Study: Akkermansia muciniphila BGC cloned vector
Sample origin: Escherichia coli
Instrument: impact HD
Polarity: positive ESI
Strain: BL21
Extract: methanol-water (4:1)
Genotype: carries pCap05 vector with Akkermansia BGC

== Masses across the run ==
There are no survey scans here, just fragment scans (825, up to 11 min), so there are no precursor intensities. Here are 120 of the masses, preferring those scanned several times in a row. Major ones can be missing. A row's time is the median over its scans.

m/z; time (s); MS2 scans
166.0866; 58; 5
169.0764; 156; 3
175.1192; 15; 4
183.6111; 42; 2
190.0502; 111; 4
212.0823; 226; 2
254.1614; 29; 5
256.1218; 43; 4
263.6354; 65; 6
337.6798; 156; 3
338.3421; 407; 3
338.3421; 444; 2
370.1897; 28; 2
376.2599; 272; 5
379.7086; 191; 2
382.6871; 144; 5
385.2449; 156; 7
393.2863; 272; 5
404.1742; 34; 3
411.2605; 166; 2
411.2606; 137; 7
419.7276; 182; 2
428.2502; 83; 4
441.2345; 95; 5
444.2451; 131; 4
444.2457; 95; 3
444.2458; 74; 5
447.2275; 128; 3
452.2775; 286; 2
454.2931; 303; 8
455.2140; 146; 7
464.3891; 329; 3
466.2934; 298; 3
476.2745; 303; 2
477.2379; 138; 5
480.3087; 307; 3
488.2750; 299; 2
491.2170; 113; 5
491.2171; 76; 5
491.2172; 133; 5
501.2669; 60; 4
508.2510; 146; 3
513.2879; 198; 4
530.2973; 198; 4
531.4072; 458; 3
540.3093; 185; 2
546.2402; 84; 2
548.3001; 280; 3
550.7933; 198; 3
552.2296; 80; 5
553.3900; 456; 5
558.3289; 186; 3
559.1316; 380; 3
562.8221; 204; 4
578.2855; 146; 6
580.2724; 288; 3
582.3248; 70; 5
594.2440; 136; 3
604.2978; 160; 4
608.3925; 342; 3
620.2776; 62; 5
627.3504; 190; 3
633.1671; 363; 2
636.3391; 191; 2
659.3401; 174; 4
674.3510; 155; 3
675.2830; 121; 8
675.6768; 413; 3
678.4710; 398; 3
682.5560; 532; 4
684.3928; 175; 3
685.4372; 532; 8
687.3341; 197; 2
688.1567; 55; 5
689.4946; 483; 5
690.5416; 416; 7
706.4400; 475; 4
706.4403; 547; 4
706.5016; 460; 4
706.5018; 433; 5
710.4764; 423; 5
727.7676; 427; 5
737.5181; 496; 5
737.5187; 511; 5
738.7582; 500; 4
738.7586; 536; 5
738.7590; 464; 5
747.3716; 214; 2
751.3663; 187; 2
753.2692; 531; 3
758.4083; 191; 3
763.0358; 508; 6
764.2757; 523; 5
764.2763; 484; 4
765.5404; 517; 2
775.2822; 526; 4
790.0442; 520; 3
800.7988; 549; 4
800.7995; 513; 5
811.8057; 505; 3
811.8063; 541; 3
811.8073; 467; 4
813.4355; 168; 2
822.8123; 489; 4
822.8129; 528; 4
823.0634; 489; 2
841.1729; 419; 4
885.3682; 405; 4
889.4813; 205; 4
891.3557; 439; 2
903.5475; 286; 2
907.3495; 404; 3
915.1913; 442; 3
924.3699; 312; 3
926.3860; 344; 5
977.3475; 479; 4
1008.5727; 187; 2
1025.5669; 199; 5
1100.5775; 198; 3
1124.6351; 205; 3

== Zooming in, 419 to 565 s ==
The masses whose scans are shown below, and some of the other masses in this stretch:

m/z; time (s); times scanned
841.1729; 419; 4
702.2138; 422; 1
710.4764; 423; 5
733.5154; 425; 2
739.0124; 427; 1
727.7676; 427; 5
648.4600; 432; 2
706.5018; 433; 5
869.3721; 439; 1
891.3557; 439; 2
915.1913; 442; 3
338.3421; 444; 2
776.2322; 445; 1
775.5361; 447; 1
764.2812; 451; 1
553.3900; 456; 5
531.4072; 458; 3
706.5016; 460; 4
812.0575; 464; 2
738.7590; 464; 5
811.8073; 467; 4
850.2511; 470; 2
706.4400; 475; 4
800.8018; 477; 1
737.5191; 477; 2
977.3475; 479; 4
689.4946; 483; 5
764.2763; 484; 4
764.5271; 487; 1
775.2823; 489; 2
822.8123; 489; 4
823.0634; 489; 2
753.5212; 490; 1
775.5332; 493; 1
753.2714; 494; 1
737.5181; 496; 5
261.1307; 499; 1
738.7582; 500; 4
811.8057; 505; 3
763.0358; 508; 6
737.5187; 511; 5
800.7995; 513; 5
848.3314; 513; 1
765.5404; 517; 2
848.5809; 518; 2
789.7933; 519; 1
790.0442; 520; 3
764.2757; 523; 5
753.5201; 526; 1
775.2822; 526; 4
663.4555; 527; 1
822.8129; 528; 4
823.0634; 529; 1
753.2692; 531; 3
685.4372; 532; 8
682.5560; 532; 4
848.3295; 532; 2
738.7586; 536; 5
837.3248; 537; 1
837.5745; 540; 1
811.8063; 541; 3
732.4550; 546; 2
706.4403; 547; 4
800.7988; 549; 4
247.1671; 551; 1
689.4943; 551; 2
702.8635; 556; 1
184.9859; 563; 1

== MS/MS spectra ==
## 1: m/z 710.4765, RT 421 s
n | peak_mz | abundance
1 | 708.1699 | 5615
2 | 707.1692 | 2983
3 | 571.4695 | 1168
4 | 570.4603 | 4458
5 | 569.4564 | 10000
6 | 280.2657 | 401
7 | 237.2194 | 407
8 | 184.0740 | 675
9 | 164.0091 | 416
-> Composition C39H69NO8P+; not identified further.

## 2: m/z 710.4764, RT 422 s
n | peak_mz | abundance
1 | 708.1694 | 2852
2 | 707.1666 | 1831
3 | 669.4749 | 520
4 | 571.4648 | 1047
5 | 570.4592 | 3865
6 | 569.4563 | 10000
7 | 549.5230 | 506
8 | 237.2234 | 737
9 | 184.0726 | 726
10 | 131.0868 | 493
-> Composition C39H69NO8P+; not identified further.

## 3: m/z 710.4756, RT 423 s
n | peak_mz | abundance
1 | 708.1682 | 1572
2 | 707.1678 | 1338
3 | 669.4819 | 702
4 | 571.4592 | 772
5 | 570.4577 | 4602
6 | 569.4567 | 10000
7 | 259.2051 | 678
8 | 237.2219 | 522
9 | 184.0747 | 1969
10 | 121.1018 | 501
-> Composition C39H69NO8P+; not identified further.

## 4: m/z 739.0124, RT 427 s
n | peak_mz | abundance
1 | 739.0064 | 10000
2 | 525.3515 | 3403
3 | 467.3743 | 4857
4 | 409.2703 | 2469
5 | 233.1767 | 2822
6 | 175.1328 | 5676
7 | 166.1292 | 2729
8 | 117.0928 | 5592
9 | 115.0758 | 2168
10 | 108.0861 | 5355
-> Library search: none. Formula: undetermined. Small ions: 115.0758 C6H11O2+.

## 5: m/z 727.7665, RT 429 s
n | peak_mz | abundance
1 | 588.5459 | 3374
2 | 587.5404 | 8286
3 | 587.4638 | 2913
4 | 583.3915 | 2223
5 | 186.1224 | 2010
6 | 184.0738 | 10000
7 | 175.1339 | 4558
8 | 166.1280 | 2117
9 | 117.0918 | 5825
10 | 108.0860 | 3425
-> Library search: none. Formula: undetermined. Small ions: 117.0918 C6H13O2+.

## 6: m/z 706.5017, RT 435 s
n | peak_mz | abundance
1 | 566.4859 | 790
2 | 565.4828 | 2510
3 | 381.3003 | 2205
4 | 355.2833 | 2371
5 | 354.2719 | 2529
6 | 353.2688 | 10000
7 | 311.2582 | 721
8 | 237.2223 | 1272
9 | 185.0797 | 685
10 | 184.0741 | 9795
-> Tentative composition C37H73NO9P+. Likely class: Glycerophospholipids.
Peak assignments:
565.4828: C35H65O5+ (C2H8NO4P lost)
381.3003: C23H41O4+
353.2688: C21H37O4+
311.2582: C19H35O3+
237.2223: C16H29O+
184.0741: C5H15NO4P+

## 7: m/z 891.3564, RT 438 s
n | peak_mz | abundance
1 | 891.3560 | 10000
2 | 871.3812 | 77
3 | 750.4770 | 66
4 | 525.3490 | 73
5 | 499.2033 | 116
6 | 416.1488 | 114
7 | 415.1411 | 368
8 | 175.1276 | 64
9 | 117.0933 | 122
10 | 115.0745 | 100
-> Tentative composition C53H58NaO7P2+. Another ion of the same compound would help confirm this.

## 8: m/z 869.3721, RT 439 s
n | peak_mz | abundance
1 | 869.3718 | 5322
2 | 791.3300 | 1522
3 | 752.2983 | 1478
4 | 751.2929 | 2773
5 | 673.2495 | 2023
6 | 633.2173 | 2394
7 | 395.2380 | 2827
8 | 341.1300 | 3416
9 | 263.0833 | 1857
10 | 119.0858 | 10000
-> Ion C53H59O7P2+, likely [M+H]+ of C53H58O7P2; structure open.
Possible structures for C53H58O7P2 [M+H]+ (probability):
CC(C)(c1ccccc1)c1ccc(OP2OCC3(CO2)COP(=O)(Oc2ccc(C(C)(C)c4ccccc4)cc2C(C)(C)c2ccccc2)OC3)c(C(C)(C)c2ccccc2)c1 (in silico) (0.15)
other (0.85)
Peak assignments:
869.3718: precursor
791.3300: C47H53O7P2+ (C6H6 lost)
633.2173: C35H39O7P2+
395.2380: C29H31O+
263.0833: C14H16O3P+
119.0858: C9H11+

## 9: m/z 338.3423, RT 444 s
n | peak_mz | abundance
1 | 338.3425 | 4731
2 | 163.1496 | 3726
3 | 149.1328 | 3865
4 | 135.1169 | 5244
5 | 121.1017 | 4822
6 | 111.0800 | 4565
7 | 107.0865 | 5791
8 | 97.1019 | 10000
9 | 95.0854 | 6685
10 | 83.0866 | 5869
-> Tentatively the lipid FA 22:1 amide (C22H43NO, [M+H]+).
Peak assignments:
338.3425: precursor
149.1328: C11H17+
135.1169: C10H15+
121.1017: C9H13+
111.0800: C7H11O+
107.0865: C8H11+
97.1019: C7H13+
95.0854: C7H11+
83.0866: C6H11+

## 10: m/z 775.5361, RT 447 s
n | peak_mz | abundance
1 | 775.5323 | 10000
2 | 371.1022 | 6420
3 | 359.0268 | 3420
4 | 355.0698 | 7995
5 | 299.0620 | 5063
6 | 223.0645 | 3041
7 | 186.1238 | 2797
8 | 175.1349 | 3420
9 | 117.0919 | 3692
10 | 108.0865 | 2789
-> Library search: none. Formula: undetermined. Small ions: 117.0919 C6H13O2+.

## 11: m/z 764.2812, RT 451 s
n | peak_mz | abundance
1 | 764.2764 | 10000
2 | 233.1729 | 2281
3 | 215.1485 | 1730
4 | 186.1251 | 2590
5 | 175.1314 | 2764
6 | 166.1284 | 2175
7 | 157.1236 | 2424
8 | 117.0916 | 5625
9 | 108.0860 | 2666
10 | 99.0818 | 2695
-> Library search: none. Formula: undetermined. Small ions: 117.0916 C6H13O2+.

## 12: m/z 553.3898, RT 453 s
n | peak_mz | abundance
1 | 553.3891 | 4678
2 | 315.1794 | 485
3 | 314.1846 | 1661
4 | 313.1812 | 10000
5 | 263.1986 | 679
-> Ion C30H58NaO5S+, likely [M+Na]+ of C30H58O5S; structure open.
Possible structures for C30H58O5S [M+Na]+ (probability):
Didodecyl 3,3'-sulphinylbispropionate, CCCCCCCCCCCCOC(=O)CC[S+]([O-])CCC(=O)OCCCCCCCCCCCC (0.37)
other (0.63)
Peak assignments:
553.3891: precursor
313.1812: C15H30NaO3S+
263.1986: C15H28NaO2+

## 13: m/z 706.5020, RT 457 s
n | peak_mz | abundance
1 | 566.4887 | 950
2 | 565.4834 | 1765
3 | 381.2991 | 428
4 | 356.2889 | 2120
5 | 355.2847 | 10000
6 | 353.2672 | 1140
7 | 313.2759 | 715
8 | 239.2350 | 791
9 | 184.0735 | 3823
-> Tentative composition C37H73NO9P+. Likely class: Glycerophospholipids.
Peak assignments:
565.4834: C35H65O5+ (C2H8NO4P lost)
355.2847: C21H39O4+
313.2759: C19H37O3+
184.0735: C5H15NO4P+

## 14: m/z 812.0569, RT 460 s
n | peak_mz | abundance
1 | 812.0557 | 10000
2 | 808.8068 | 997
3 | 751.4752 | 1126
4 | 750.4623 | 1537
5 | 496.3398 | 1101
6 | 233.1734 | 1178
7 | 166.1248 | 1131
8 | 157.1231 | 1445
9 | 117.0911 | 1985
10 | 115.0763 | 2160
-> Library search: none. Formula: undetermined. Small ions: 157.1231 C9H17O2+, 115.0763 C6H11O2+.

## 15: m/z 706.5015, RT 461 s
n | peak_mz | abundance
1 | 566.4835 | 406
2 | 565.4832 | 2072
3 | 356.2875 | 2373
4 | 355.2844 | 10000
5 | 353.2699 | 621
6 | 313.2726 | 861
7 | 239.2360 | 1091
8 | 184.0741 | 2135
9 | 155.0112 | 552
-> Tentative composition C37H73NO9P+.
Peak assignments:
565.4832: C35H65O5+ (C2H8NO4P lost)
355.2844: C21H39O4+
353.2699: C21H37O4+
184.0741: C5H15NO4P+
155.0112: C3H8O5P+

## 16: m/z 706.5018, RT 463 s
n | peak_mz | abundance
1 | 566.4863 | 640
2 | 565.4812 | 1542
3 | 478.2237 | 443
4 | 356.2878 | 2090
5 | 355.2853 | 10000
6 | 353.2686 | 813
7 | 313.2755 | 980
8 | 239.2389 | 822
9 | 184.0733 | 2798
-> Tentative composition C37H73NO9P+.
Peak assignments:
355.2853: C21H39O4+
353.2686: C21H37O4+
313.2755: C19H37O3+
184.0733: C5H15NO4P+

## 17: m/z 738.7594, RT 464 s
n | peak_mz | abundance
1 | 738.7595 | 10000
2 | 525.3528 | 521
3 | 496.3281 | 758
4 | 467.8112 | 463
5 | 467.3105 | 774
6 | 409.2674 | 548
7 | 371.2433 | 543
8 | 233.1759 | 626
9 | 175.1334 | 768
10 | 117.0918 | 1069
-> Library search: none. Formula: undetermined. Small ions: 117.0918 C6H13O2+.

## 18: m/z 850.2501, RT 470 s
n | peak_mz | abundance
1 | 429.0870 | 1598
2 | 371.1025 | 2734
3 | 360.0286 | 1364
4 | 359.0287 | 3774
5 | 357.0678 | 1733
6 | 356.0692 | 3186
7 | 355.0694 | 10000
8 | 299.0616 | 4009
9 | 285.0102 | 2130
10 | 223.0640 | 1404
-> Likely siloxane background ion.

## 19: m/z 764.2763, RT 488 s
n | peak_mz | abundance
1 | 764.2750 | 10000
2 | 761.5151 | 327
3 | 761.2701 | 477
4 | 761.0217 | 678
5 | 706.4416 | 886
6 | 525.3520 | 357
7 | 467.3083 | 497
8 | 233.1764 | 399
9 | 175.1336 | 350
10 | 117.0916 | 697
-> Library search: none. Formula: undetermined. Small ions: 117.0916 C6H13O2+.

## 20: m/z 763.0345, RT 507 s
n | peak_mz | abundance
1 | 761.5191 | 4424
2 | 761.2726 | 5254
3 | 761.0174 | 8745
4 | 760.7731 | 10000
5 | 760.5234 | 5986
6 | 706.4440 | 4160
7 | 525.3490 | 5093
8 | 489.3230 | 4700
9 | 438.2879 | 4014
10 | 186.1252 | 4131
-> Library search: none. Formula: undetermined.

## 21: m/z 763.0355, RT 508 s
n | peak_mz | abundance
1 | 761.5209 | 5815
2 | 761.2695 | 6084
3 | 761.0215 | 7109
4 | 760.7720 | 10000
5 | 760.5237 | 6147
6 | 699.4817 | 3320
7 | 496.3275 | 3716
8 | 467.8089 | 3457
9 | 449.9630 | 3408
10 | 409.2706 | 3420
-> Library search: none. Formula: undetermined.

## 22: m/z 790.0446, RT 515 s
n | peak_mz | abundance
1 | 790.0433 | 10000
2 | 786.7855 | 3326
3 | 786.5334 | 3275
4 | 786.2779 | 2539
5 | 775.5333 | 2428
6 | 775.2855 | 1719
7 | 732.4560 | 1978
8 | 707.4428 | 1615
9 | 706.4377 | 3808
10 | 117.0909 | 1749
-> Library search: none. Formula: undetermined.

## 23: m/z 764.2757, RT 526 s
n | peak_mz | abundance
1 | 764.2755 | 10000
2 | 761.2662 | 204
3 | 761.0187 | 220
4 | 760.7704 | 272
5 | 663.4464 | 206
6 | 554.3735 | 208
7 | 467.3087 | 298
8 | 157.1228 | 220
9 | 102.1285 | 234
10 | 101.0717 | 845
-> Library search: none. Formula: undetermined. Small ions: 157.1228 C9H17O2+, 102.1285 C6H16N+, 101.0717 C4H9N2O+.

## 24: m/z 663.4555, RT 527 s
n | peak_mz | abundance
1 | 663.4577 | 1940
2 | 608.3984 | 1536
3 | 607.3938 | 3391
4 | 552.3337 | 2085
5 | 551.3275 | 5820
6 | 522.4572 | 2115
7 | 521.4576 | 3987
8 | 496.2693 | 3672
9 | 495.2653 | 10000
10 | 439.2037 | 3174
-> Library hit: Tris(2,4-di-tert-butylphenyl)phosphate; C42H63O4P; [M+H]+; CC(C)(C)c1ccc(OP(=O)(Oc2ccc(C(C)(C)C)cc2C(C)(C)C)Oc2ccc(C(C)(C)C)cc2C(C)(C)C)c(C(C)(C)C)c1. (Organic phosphoric acids and derivatives).
Peak assignments:
663.4577: precursor
607.3938: C38H56O4P+ (C4H8 lost)
495.2653: C30H40O4P+ (C12H24 lost)
439.2037: C26H32O4P+

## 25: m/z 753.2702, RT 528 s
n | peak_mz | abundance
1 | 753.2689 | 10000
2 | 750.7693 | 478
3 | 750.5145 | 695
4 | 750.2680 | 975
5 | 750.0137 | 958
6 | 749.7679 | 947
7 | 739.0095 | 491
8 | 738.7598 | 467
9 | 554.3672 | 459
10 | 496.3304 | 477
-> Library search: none. Formula: undetermined.

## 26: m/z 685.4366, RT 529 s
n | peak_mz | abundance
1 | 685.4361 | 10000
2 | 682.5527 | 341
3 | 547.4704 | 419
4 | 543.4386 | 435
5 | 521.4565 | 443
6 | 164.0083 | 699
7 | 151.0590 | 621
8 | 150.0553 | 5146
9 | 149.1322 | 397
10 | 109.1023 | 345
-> Appears at about the same time as scan 24, and the two masses fit one molecule, C42H63O4P, as [M+H]+ there and [M+Na]+ here. From this scan alone: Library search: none. Formula: undetermined.

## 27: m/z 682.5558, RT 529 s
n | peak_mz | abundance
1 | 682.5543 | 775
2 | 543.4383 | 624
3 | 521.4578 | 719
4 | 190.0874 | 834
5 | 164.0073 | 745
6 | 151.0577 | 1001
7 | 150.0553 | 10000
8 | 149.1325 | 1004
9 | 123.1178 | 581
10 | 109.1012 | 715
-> [M+H]+ of C47H71NO2; best candidate, uncertain: CC(C)=CCCC(C)=CCCC(C)=CCCC(C)=CCCC(C)=CCCC(C)=CCCC(C)=CCCC(C)=CCc1cc(C(=O)O)ccc1N.
Possible structures for C47H71NO2 [M+H]+ (probability):
CC(C)=CCCC(C)=CCCC(C)=CCCC(C)=CCCC(C)=CCCC(C)=CCCC(C)=CCCC(C)=CCc1cc(C(=O)O)ccc1N (0.66)
other (0.34)
Peak assignments:
682.5543: precursor
190.0874: C11H12NO2+
150.0553: C8H8NO2+
149.1325: C11H17+
123.1178: C9H15+
109.1012: C8H13+

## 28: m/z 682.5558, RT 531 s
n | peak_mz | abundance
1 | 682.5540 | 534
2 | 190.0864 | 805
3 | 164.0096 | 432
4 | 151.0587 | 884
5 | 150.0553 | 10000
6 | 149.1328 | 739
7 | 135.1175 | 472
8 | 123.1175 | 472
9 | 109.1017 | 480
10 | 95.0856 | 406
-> [M+H]+ of C47H71NO2; best candidate, uncertain: CC(C)=CCCC(C)=CCCC(C)=CCCC(C)=CCCC(C)=CCCC(C)=CCCC(C)=CCCC(C)=CCc1cc(C(=O)O)ccc1N.
Possible structures for C47H71NO2 [M+H]+ (probability):
CC(C)=CCCC(C)=CCCC(C)=CCCC(C)=CCCC(C)=CCCC(C)=CCCC(C)=CCCC(C)=CCc1cc(C(=O)O)ccc1N (0.66)
other (0.34)
Peak assignments:
682.5540: precursor
190.0864: C11H12NO2+
150.0553: C8H8NO2+
149.1328: C11H17+
135.1175: C10H15+
123.1175: C9H15+
109.1017: C8H13+
95.0856: C7H11+

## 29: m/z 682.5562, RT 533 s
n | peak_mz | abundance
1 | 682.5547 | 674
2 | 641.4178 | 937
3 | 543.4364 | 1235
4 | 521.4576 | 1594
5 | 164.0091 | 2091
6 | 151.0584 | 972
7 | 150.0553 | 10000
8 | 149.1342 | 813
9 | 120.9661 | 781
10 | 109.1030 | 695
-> [M+H]+ of C47H71NO2; best candidate, uncertain: CC(C)=CCCC(C)=CCCC(C)=CCCC(C)=CCCC(C)=CCCC(C)=CCCC(C)=CCCC(C)=CCc1cc(C(=O)O)ccc1N. Likely class: Prenol lipids.
Possible structures for C47H71NO2 [M+H]+ (probability):
CC(C)=CCCC(C)=CCCC(C)=CCCC(C)=CCCC(C)=CCCC(C)=CCCC(C)=CCCC(C)=CCc1cc(C(=O)O)ccc1N (0.66)
other (0.34)
Peak assignments:
682.5547: precursor
150.0553: C8H8NO2+

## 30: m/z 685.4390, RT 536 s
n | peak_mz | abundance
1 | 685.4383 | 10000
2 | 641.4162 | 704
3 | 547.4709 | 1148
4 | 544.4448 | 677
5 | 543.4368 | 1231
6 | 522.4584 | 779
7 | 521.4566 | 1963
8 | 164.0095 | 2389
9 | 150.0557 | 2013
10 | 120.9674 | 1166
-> Comes out with scan 24, and together they fit one molecule, C42H63O4P, as [M+H]+ there and [M+Na]+ here. Without that clue: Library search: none. Formula: undetermined.

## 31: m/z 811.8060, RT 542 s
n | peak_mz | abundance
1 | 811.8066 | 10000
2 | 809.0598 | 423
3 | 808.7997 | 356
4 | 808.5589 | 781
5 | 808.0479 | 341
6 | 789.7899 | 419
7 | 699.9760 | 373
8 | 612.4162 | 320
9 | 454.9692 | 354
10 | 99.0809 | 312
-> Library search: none. Formula: undetermined. Small ions: 99.0809 C6H11O+.

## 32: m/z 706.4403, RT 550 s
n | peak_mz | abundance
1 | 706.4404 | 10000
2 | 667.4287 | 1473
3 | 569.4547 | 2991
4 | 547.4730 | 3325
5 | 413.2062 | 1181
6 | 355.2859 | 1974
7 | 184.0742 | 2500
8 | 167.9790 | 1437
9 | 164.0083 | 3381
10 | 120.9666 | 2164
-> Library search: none. Formula: undetermined.

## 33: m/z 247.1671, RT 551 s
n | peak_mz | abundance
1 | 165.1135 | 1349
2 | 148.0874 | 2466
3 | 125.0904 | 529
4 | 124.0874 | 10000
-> Tentative composition C12H19N6+.
Peak assignments:
165.1135: C8H13N4+ (C4H6N2 lost)
148.0874: C8H10N3+ (C4H9N3 lost)
124.0874: C6H10N3+ (C6H9N3 lost)

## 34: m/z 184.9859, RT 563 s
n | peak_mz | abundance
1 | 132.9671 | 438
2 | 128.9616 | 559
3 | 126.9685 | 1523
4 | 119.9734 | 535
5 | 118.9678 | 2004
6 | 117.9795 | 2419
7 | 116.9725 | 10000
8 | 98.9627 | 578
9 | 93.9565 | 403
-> Likely inorganic or metal-containing ion.

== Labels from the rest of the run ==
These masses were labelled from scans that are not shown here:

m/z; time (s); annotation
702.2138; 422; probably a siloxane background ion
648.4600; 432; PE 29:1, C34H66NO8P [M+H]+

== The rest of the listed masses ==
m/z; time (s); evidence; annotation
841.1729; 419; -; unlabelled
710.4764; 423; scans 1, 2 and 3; probably C39H69NO8P+
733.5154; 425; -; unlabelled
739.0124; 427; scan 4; unlabelled
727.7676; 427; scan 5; unlabelled
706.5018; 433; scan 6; tentatively C37H73NO9P+
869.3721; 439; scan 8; probably C53H58O7P2 [M+H]+
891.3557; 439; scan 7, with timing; probably [M+Na]+ of the molecule that gives 869.3721 (C53H58O7P2)
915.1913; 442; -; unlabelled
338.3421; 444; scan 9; tentatively FA 22:1 amide, C22H43NO [M+H]+, usually a lab contaminant
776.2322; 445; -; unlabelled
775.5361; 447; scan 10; unlabelled
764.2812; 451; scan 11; unlabelled
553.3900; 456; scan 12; probably C30H58O5S [M+Na]+
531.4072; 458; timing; probably [M+H]+ of the molecule that gives 553.3900 (C30H58O5S)
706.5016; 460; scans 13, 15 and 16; tentatively C37H73NO9P+
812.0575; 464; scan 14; unlabelled
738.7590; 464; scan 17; unlabelled
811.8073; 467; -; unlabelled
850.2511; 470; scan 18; probably a siloxane background ion
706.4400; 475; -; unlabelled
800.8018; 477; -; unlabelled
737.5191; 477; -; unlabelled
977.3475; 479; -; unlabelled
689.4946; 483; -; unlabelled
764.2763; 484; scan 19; unlabelled
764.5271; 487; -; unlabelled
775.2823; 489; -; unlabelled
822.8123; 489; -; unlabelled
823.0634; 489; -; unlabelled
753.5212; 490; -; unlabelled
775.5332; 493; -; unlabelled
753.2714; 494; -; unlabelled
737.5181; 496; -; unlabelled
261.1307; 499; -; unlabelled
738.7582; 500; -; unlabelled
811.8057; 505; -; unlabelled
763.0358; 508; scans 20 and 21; unlabelled
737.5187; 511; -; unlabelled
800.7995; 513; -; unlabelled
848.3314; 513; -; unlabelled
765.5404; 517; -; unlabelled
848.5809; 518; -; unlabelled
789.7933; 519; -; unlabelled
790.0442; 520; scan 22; unlabelled
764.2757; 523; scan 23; unlabelled
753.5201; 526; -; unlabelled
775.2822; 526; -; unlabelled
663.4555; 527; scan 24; putatively Tris(2,4-di-tert-butylphenyl)phosphate, C42H63O4P [M+H]+, usually a lab contaminant
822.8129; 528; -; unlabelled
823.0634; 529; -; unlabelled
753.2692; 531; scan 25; unlabelled
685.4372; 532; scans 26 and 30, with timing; probably [M+Na]+ of the molecule that gives 663.4555 (putatively Tris(2,4-di-tert-butylphenyl)phosphate), usually a lab contaminant
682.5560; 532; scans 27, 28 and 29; tentatively CC(C)=CCCC(C)=CCCC(C)=CCCC(C)=CCCC(C)=CCCC(C)=CCCC(C)=CCCC(C)=CCc1cc(C(=O)O)ccc1N, C47H71NO2 [M+H]+
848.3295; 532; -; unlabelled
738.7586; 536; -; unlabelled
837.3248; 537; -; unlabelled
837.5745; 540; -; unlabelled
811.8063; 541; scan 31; unlabelled
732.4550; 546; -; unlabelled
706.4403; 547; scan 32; unlabelled
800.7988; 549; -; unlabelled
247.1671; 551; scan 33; tentatively C12H19N6+
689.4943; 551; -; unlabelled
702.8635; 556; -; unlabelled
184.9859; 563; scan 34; probably an inorganic or metal-containing ion

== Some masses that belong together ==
- At 439 s, 2 masses probably come from one molecule, C53H58O7P2: 869.3721 [M+H]+ and 891.3557 [M+Na]+.
- At 456 s, 2 masses probably come from one molecule, C30H58O5S: 553.3900 [M+Na]+ and 531.4072 [M+H]+.
- At 527 s, 2 masses probably come from one molecule, putatively Tris(2,4-di-tert-butylphenyl)phosphate (C42H63O4P), usually a lab contaminant: 663.4555 [M+H]+ and 685.4372 [M+Na]+.